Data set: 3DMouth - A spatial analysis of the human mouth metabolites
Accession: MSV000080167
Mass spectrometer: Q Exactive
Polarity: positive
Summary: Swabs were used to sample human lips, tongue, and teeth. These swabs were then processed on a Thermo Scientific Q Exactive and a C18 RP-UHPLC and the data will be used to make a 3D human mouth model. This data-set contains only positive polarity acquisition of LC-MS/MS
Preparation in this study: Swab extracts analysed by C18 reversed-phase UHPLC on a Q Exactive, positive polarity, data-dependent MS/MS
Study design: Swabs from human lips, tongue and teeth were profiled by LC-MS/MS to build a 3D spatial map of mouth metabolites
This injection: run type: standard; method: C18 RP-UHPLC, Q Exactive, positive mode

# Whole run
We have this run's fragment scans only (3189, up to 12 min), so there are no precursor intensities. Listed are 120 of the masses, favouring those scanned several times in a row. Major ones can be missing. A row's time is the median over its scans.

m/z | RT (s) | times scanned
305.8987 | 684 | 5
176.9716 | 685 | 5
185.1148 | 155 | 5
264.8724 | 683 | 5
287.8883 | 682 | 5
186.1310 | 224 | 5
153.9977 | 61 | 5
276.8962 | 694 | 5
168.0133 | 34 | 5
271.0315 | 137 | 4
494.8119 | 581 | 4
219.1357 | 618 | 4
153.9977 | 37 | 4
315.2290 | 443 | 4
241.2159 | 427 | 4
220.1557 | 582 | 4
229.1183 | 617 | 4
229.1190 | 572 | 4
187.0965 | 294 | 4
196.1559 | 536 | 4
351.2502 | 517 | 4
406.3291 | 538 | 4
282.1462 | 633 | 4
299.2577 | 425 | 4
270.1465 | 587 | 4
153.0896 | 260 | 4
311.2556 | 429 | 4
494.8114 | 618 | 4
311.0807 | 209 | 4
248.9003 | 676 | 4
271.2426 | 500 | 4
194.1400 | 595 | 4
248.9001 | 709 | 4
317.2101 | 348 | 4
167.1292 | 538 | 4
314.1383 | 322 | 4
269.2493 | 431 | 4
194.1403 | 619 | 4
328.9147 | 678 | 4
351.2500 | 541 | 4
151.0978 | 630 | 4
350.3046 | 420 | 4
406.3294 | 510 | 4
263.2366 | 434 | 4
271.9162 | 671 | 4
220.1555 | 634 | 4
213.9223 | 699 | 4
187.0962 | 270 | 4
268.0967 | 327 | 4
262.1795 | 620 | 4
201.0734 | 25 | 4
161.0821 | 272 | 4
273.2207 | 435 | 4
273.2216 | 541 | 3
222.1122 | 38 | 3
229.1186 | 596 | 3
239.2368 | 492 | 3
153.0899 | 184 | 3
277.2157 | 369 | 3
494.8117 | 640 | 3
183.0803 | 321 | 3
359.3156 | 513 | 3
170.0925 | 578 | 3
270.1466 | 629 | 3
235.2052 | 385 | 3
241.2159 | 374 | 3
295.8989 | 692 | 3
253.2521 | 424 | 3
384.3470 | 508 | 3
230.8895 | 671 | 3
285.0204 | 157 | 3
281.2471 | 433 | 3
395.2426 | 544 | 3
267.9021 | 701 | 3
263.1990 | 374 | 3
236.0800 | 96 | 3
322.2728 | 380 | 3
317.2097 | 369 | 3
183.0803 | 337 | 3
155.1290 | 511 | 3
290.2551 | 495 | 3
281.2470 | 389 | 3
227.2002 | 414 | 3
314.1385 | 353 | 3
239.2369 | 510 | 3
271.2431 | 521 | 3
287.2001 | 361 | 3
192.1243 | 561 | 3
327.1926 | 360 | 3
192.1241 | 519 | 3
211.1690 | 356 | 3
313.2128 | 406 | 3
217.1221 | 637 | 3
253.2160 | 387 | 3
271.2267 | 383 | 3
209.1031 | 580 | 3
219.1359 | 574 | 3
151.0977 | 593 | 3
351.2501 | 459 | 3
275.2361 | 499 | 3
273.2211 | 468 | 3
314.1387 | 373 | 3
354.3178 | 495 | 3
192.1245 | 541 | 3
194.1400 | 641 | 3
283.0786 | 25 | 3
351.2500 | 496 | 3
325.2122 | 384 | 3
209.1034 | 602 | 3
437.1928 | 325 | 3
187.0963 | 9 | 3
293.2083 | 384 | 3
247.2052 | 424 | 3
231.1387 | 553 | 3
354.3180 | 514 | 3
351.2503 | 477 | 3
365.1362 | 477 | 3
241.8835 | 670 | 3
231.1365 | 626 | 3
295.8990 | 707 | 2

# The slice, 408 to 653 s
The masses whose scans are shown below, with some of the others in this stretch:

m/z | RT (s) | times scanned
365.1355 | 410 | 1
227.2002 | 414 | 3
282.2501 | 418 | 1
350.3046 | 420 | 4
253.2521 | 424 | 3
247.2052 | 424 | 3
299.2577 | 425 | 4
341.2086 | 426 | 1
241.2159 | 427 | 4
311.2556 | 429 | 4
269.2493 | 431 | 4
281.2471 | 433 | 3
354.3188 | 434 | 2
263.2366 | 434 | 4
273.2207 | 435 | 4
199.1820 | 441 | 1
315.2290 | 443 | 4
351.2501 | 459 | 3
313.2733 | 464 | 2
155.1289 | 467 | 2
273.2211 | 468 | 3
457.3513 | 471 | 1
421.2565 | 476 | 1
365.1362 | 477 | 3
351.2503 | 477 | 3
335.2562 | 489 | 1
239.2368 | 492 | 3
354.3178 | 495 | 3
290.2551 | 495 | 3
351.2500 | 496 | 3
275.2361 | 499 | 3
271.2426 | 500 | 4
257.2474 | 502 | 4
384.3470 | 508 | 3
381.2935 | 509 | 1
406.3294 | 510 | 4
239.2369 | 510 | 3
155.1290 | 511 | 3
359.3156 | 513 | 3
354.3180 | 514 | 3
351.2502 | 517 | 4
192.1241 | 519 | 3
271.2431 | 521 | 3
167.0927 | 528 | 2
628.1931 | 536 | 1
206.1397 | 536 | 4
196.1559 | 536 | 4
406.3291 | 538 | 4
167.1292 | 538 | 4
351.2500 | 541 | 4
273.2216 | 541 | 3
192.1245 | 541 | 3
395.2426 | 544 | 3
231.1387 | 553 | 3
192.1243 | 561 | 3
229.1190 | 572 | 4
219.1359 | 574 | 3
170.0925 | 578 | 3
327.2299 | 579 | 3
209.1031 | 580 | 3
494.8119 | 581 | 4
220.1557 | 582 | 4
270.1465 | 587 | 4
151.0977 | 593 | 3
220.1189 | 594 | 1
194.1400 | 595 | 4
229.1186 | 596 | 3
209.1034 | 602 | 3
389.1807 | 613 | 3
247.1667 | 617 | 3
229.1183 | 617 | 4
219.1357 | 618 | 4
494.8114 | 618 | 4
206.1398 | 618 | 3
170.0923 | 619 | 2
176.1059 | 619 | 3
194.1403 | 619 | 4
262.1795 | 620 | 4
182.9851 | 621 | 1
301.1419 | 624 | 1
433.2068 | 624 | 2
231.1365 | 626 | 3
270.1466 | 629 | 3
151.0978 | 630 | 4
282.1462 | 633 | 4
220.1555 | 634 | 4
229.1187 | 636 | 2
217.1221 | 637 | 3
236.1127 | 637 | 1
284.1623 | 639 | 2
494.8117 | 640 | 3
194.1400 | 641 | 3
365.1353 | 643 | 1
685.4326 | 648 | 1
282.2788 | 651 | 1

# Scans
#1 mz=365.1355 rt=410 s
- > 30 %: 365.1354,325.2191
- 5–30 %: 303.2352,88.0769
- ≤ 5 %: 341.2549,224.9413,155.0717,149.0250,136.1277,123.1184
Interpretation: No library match. Formula: undetermined. Fragments with one fitting formula: 155.0717 C8H11O3+, 123.1184 C9H15+, 88.0769 C4H10NO+.

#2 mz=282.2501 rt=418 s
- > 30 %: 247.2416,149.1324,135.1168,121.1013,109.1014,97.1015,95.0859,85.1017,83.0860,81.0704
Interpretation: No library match. Formula: undetermined. Fragments with one fitting formula: 81.0704 C6H9+.

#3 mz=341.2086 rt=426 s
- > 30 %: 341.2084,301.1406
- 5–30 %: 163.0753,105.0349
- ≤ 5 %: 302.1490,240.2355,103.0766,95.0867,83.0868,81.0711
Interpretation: Best ion formula, uncertain: C20H30NaO3+. This ion alone may not settle the call.

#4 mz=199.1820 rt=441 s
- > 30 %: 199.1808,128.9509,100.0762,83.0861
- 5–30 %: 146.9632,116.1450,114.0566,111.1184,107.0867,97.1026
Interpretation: Best ion formula, uncertain: C11H23N2O+. The call may need more than this one scan.
Candidates for C11H22N2O [M+H]+, with the chance of each: 3-cyclohexyl-1,1-diethylurea, CCN(CC)C(=O)NC1CCCCC1 (16%); none of these (84%)
Annotated peaks: m/z 199.1808 C11H23N2O+ (precursor); m/z 107.0867 C8H11+; m/z 100.0762 C5H10NO+; m/z 97.1026 C7H13+; m/z 83.0861 C6H11+

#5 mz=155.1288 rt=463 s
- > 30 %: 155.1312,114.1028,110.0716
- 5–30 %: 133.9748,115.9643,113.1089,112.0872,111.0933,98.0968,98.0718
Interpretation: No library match. Candidate ion formulas, none certain: C7H15N4+ 0.67. Top candidate: [M+H]+ of C7H14N4. Under C7H15N4+: peaks explained: 114.1028 C5H12N3+, 112.0872 C5H10N3+, 110.0716 C5H8N3+, 98.0968 C6H12N+, 98.0718 C4H8N3+. Losses from the precursor: C2H7N to 110.0716.

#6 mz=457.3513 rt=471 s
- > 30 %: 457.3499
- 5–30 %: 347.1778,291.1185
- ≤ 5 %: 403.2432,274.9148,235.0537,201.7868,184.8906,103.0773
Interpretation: Best ion formula, uncertain: C24H50NaO6+. This ion alone may not settle the call.

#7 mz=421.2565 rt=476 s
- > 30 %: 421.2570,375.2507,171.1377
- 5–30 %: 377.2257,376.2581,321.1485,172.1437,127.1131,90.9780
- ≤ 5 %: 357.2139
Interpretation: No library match. Formula: undetermined. Losses from the precursor: CH2O2 to 375.2507. Fragments with one fitting formula: 127.1131 C8H15O+.

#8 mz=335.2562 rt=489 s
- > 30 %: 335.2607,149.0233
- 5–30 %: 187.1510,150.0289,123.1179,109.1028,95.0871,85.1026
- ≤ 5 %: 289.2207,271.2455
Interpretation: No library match. Candidate ion formulas, none certain: C21H35O3+ 0.33. Fragments with one fitting formula: 123.1179 C9H15+.

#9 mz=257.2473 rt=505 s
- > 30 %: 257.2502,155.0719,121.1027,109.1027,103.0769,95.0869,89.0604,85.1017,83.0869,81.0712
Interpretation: Tentatively Palmitic acid, CCCCCCCCCCCCCCCC(=O)O or a related isomer (C16H32O2, [M+H]+). Class: Fatty Acyls.
Annotated peaks: m/z 257.2502 C16H33O2+ (precursor); m/z 121.1027 C9H13+; m/z 95.0869 C7H11+; m/z 85.1017 C6H13+; m/z 83.0869 C6H11+; m/z 81.0712 C6H9+

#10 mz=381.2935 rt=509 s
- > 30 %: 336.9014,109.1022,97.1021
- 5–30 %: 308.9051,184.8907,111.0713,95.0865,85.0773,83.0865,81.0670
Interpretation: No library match. Formula: undetermined. Fragments with one fitting formula: 109.1022 C8H13+, 97.1021 C7H13+, 95.0865 C7H11+, 85.0773 C4H9N2+, 83.0865 C6H11+.

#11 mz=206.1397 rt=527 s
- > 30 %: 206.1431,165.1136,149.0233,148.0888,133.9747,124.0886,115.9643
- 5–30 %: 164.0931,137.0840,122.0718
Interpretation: The ion is C10H16N5+. This ion alone may not settle the call. Much of the strong signal is not assigned to this ion.

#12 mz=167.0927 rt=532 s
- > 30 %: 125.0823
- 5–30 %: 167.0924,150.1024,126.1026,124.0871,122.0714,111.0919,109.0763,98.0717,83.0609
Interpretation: C7H11N4O+; most likely C7H10N4O as [M+H]+. No structure assigned. Class: Organonitrogen compounds.
Candidates for C7H10N4O [M+H]+, with the chance of each: CC(=O)Nc1nc(C)nc(C)n1 (in silico) (9%); CC(=O)Nc1nnc(C)c(C)n1 (in silico) (5%); N-(4-amino-2-methylpyrimidin-5-yl)acetamide, CC(=O)Nc1cnc(C)nc1N (4%); none of these (82%)
Annotated peaks: m/z 167.0924 C7H11N4O+ (precursor); m/z 125.0823 C5H9N4+; m/z 124.0871 C6H10N3+; m/z 122.0714 C6H8N3+; m/z 111.0919 C6H11N2+; m/z 109.0763 C6H9N2+; m/z 98.0717 C4H8N3+; m/z 83.0609 C4H7N2+

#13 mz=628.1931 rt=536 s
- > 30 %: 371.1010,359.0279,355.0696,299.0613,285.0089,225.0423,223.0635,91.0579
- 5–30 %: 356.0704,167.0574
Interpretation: Reads as siloxane background ion.

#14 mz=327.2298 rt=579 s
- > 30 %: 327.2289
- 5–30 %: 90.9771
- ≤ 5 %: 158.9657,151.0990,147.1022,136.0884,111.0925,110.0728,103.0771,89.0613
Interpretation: The ion is C20H32NaO2+. This ion alone may not settle the call.

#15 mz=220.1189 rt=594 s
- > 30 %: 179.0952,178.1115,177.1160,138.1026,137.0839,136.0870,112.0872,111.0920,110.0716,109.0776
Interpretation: Best ion formula, uncertain: C10H14N5O+.
Annotated peaks: m/z 138.1026 C7H12N3+; m/z 137.0839 C8H11NO+•; m/z 136.0870 C7H10N3+; m/z 112.0872 C5H10N3+; m/z 111.0920 C6H11N2+; m/z 110.0716 C5H8N3+

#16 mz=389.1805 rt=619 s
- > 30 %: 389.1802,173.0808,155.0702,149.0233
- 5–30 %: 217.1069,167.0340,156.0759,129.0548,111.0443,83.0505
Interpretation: Tentatively 1,4,7,14,17-pentaoxacyclotricosane-8,13,18,23-tetrone, O=C1CCCCC(=O)OCCOC(=O)CCCCC(=O)OCCOCCO1 (C18H28O9, [M+H]+).
Candidates for C18H28O9 [M+H]+, with the chance of each: 1,4,7,14,17-pentaoxacyclotricosane-8,13,18,23-tetrone, O=C1CCCCC(=O)OCCOC(=O)CCCCC(=O)OCCOCCO1 (65%); none of these (35%)
Annotated peaks: m/z 389.1802 C18H29O9+ (precursor); m/z 217.1069 C10H17O5+; m/z 173.0808 C8H13O4+; m/z 167.0340 C8H7O4+; m/z 155.0702 C8H11O3+; m/z 149.0233 C8H5O3+; m/z 129.0548 C6H9O3+; m/z 111.0443 C6H7O2+; m/z 83.0505 C5H7O+

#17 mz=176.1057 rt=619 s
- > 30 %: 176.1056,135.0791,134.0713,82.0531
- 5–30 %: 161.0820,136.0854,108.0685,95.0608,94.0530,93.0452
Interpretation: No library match. Formula: undetermined. Fragments with one fitting formula: 134.0713 C7H8N3+.

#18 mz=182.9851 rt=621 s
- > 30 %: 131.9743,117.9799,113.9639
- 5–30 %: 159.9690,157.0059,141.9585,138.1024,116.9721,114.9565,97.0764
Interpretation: Reads as inorganic or metal-containing ion.

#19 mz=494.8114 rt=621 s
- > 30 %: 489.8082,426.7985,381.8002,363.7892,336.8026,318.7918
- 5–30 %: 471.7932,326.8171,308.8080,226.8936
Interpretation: Reads as inorganic or metal-containing ion.

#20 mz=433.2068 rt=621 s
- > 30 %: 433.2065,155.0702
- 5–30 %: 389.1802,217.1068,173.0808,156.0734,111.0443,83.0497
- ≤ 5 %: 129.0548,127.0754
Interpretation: Tentatively 1,4,7,14,17,20-hexaoxacyclohexacosane-8,13,21,26-tetrone, O=C1CCCCC(=O)OCCOCCOC(=O)CCCCC(=O)OCCOCCO1 (C20H32O10, [M+H]+). Class: Carboxylic acids and derivatives.
Candidates for C20H32O10 [M+H]+, with the chance of each: 1,4,7,14,17,20-hexaoxacyclohexacosane-8,13,21,26-tetrone, O=C1CCCCC(=O)OCCOCCOC(=O)CCCCC(=O)OCCOCCO1 (67%); none of these (33%)
Annotated peaks: m/z 433.2065 C20H33O10+ (precursor); m/z 389.1802 C18H29O9+; m/z 217.1068 C10H17O5+; m/z 173.0808 C8H13O4+; m/z 155.0702 C8H11O3+; m/z 127.0754 C7H11O2+; m/z 111.0443 C6H7O2+; m/z 83.0497 C5H7O+

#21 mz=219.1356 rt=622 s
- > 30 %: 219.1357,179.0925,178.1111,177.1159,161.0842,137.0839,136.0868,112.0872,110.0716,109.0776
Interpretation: The ion is C10H15N6+. This ion alone may not settle the call.

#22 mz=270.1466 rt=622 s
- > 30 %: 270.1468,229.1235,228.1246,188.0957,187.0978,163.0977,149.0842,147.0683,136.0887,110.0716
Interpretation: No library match. Formula: undetermined.

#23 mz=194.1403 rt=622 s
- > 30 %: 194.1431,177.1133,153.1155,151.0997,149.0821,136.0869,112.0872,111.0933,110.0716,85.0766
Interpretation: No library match. Candidate ion formulas, none certain: C9H16N5+ 0.89. Top candidate: [M+H]+ of C9H15N5. Under C9H16N5+: assigned ions: 149.0821 C7H9N4+, 136.0869 C7H10N3+, 112.0872 C5H10N3+, 110.0716 C5H8N3+, 85.0766 C4H9N2+. Losses from the precursor: C2H7N to 149.0821.

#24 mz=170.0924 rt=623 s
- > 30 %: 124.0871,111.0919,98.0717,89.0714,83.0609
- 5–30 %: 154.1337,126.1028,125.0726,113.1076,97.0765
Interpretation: C7H12N3O2+; most likely C7H11N3O2 as [M+H]+. No structure assigned.
Annotated peaks: m/z 126.1028 C6H12N3+; m/z 124.0871 C6H10N3+; m/z 111.0919 C6H11N2+; m/z 98.0717 C4H8N3+; m/z 97.0765 C5H9N2+; m/z 89.0714 C3H9N2O+; m/z 83.0609 C4H7N2+

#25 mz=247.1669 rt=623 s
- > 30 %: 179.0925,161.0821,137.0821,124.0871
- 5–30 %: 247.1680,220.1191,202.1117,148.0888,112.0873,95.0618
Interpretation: Best ion formula, uncertain: C12H19N6+. The call may need more than this one scan.
Annotated peaks: m/z 247.1680 C12H19N6+ (precursor); m/z 161.0821 C8H9N4+; m/z 137.0821 C6H9N4+; m/z 124.0871 C6H10N3+; m/z 112.0873 C5H10N3+; m/z 95.0618 C5H7N2+

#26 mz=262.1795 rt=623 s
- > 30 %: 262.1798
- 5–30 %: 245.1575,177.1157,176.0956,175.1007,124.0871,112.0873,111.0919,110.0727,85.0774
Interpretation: Best ion formula, uncertain: C16H24NO2+.
Annotated peaks: m/z 262.1798 C16H24NO2+ (precursor); m/z 177.1157 C11H15NO+•; m/z 175.1007 C11H13NO+•

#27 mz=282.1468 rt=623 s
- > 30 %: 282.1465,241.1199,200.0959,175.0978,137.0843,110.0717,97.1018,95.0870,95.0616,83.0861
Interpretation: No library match. Candidate ion formulas, none certain: C11H25NO5P+ 0.22. Fragments with one fitting formula: 97.1018 C7H13+, 95.0616 C5H7N2+, 83.0861 C6H11+.

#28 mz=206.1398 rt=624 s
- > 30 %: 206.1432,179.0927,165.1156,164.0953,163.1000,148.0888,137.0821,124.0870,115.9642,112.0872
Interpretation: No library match. Formula: undetermined. Fragments with one fitting formula: 124.0870 C6H10N3+.

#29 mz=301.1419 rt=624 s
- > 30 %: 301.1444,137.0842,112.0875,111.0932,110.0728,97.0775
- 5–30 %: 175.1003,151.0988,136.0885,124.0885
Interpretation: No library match. Formula: undetermined. Fragments with one fitting formula: 111.0932 C6H11N2+, 97.0775 C5H9N2+.

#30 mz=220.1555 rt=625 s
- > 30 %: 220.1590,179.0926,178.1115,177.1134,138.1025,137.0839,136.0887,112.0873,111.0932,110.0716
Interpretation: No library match. Formula: undetermined. Fragments with one fitting formula: 138.1025 C7H12N3+.

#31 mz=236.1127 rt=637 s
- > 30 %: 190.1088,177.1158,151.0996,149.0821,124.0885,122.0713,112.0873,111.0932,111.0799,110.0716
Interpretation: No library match. Candidate ion formulas, none certain: C10H14N5O2+ 0.22. Losses from the precursor: CH2O2 to 190.1088. Fragments with one fitting formula: 122.0713 C6H8N3+, 111.0932 C6H11N2+.

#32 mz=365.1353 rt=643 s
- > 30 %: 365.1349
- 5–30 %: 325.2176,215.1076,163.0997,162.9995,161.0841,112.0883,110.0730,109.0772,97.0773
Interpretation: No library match. Candidate ion formulas, none certain: C17H21N2O7+ 0.10. Fragments with one fitting formula: 109.0772 C6H9N2+, 97.0773 C5H9N2+.

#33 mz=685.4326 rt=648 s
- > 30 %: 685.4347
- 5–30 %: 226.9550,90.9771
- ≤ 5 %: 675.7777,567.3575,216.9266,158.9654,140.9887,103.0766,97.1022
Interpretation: Best ion formula, uncertain: C42H63NaO4P+. This ion alone may not settle the call.

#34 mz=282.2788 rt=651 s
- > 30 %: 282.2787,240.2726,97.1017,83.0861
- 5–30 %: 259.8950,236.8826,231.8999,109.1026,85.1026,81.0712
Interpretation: The ion is C18H36NO+.

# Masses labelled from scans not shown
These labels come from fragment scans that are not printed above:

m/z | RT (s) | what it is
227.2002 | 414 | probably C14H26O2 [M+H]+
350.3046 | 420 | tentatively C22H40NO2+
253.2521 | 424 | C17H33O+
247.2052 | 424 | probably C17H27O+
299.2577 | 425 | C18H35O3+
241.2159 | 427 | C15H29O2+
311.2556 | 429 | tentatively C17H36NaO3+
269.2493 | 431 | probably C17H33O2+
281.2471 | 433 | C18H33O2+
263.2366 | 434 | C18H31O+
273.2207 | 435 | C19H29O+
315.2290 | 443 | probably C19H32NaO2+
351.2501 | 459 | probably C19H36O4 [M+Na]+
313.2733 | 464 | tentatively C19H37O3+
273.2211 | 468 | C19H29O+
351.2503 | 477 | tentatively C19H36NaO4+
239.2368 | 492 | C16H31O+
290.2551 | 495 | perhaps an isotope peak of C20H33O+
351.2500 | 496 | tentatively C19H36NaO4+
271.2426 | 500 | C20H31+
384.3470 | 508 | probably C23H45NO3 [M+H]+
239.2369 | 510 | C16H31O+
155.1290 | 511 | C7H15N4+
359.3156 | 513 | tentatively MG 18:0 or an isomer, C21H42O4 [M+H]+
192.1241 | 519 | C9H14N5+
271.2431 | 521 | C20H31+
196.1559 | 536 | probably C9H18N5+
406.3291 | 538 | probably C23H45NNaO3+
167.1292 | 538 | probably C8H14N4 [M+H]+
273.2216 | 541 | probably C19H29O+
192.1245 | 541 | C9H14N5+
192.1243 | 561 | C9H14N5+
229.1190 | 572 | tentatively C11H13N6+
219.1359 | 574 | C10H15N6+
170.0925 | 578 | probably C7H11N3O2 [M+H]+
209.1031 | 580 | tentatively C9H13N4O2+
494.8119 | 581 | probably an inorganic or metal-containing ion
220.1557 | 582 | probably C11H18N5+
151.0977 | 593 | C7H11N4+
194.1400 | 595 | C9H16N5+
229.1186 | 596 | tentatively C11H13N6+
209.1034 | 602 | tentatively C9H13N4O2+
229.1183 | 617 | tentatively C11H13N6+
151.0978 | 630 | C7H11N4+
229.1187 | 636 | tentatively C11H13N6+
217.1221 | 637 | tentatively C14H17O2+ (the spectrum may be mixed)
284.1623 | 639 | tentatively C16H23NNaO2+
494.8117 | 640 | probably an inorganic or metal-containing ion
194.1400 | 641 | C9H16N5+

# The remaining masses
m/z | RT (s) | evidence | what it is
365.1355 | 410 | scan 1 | unassigned
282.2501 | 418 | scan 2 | unassigned
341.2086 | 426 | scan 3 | tentatively C20H30NaO3+
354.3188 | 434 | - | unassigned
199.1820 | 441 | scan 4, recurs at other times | tentatively C11H23N2O+ (perhaps background, or a peak's tail)
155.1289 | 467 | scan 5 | unassigned
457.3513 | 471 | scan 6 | tentatively C24H50NaO6+
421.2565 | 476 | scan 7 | unassigned
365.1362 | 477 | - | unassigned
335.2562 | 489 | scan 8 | unassigned
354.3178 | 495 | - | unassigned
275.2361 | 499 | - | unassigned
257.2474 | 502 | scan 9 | tentatively Palmitic acid or an isomer, C16H32O2 [M+H]+
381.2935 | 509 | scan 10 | unassigned
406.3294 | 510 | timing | probably [M+Na]+ of the molecule that gives 384.3470 (C23H45NO3)
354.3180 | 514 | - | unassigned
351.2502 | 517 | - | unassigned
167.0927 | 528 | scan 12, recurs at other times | probably C7H10N4O [M+H]+ (perhaps background, or a peak's tail)
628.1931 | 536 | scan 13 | probably a siloxane background ion
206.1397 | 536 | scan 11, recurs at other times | probably C10H16N5+ (the spectrum may be mixed) (perhaps background, or a peak's tail)
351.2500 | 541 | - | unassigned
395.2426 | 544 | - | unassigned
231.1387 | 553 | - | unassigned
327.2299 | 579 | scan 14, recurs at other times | probably C20H32NaO2+ (perhaps background, or a peak's tail)
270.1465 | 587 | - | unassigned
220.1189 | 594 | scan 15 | tentatively C10H14N5O+
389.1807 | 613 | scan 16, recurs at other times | tentatively 1,4,7,14,17-pentaoxacyclotricosane-8,13,18,23-tetrone, C18H28O9 [M+H]+, usually a lab contaminant (perhaps background, or a peak's tail)
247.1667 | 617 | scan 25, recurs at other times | tentatively C12H19N6+ (perhaps background, or a peak's tail)
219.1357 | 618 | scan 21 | probably C10H15N6+
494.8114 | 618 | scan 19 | probably an inorganic or metal-containing ion
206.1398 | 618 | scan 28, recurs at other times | unassigned (perhaps background, or a peak's tail)
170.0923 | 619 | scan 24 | probably C7H11N3O2 [M+H]+
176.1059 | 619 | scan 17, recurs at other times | unassigned (perhaps background, or a peak's tail)
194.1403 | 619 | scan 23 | unassigned
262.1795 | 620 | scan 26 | tentatively C16H24NO2+
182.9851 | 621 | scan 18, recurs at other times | probably an inorganic or metal-containing ion (perhaps background, or a peak's tail)
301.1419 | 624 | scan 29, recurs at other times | unassigned (perhaps background, or a peak's tail)
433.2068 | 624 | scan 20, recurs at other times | tentatively 1,4,7,14,17,20-hexaoxacyclohexacosane-8,13,21,26-tetrone, C20H32O10 [M+H]+, usually a lab contaminant (perhaps background, or a peak's tail)
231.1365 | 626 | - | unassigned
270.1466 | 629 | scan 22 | unassigned
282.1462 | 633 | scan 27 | unassigned
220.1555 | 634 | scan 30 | unassigned
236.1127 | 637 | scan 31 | unassigned
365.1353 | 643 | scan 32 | unassigned
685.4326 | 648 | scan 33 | tentatively C42H63NaO4P+
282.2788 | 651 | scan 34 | probably C18H36NO+

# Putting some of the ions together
- At 508 s, 2 masses probably come from one molecule, C23H45NO3: 384.3470 [M+H]+ and 406.3294 [M+Na]+.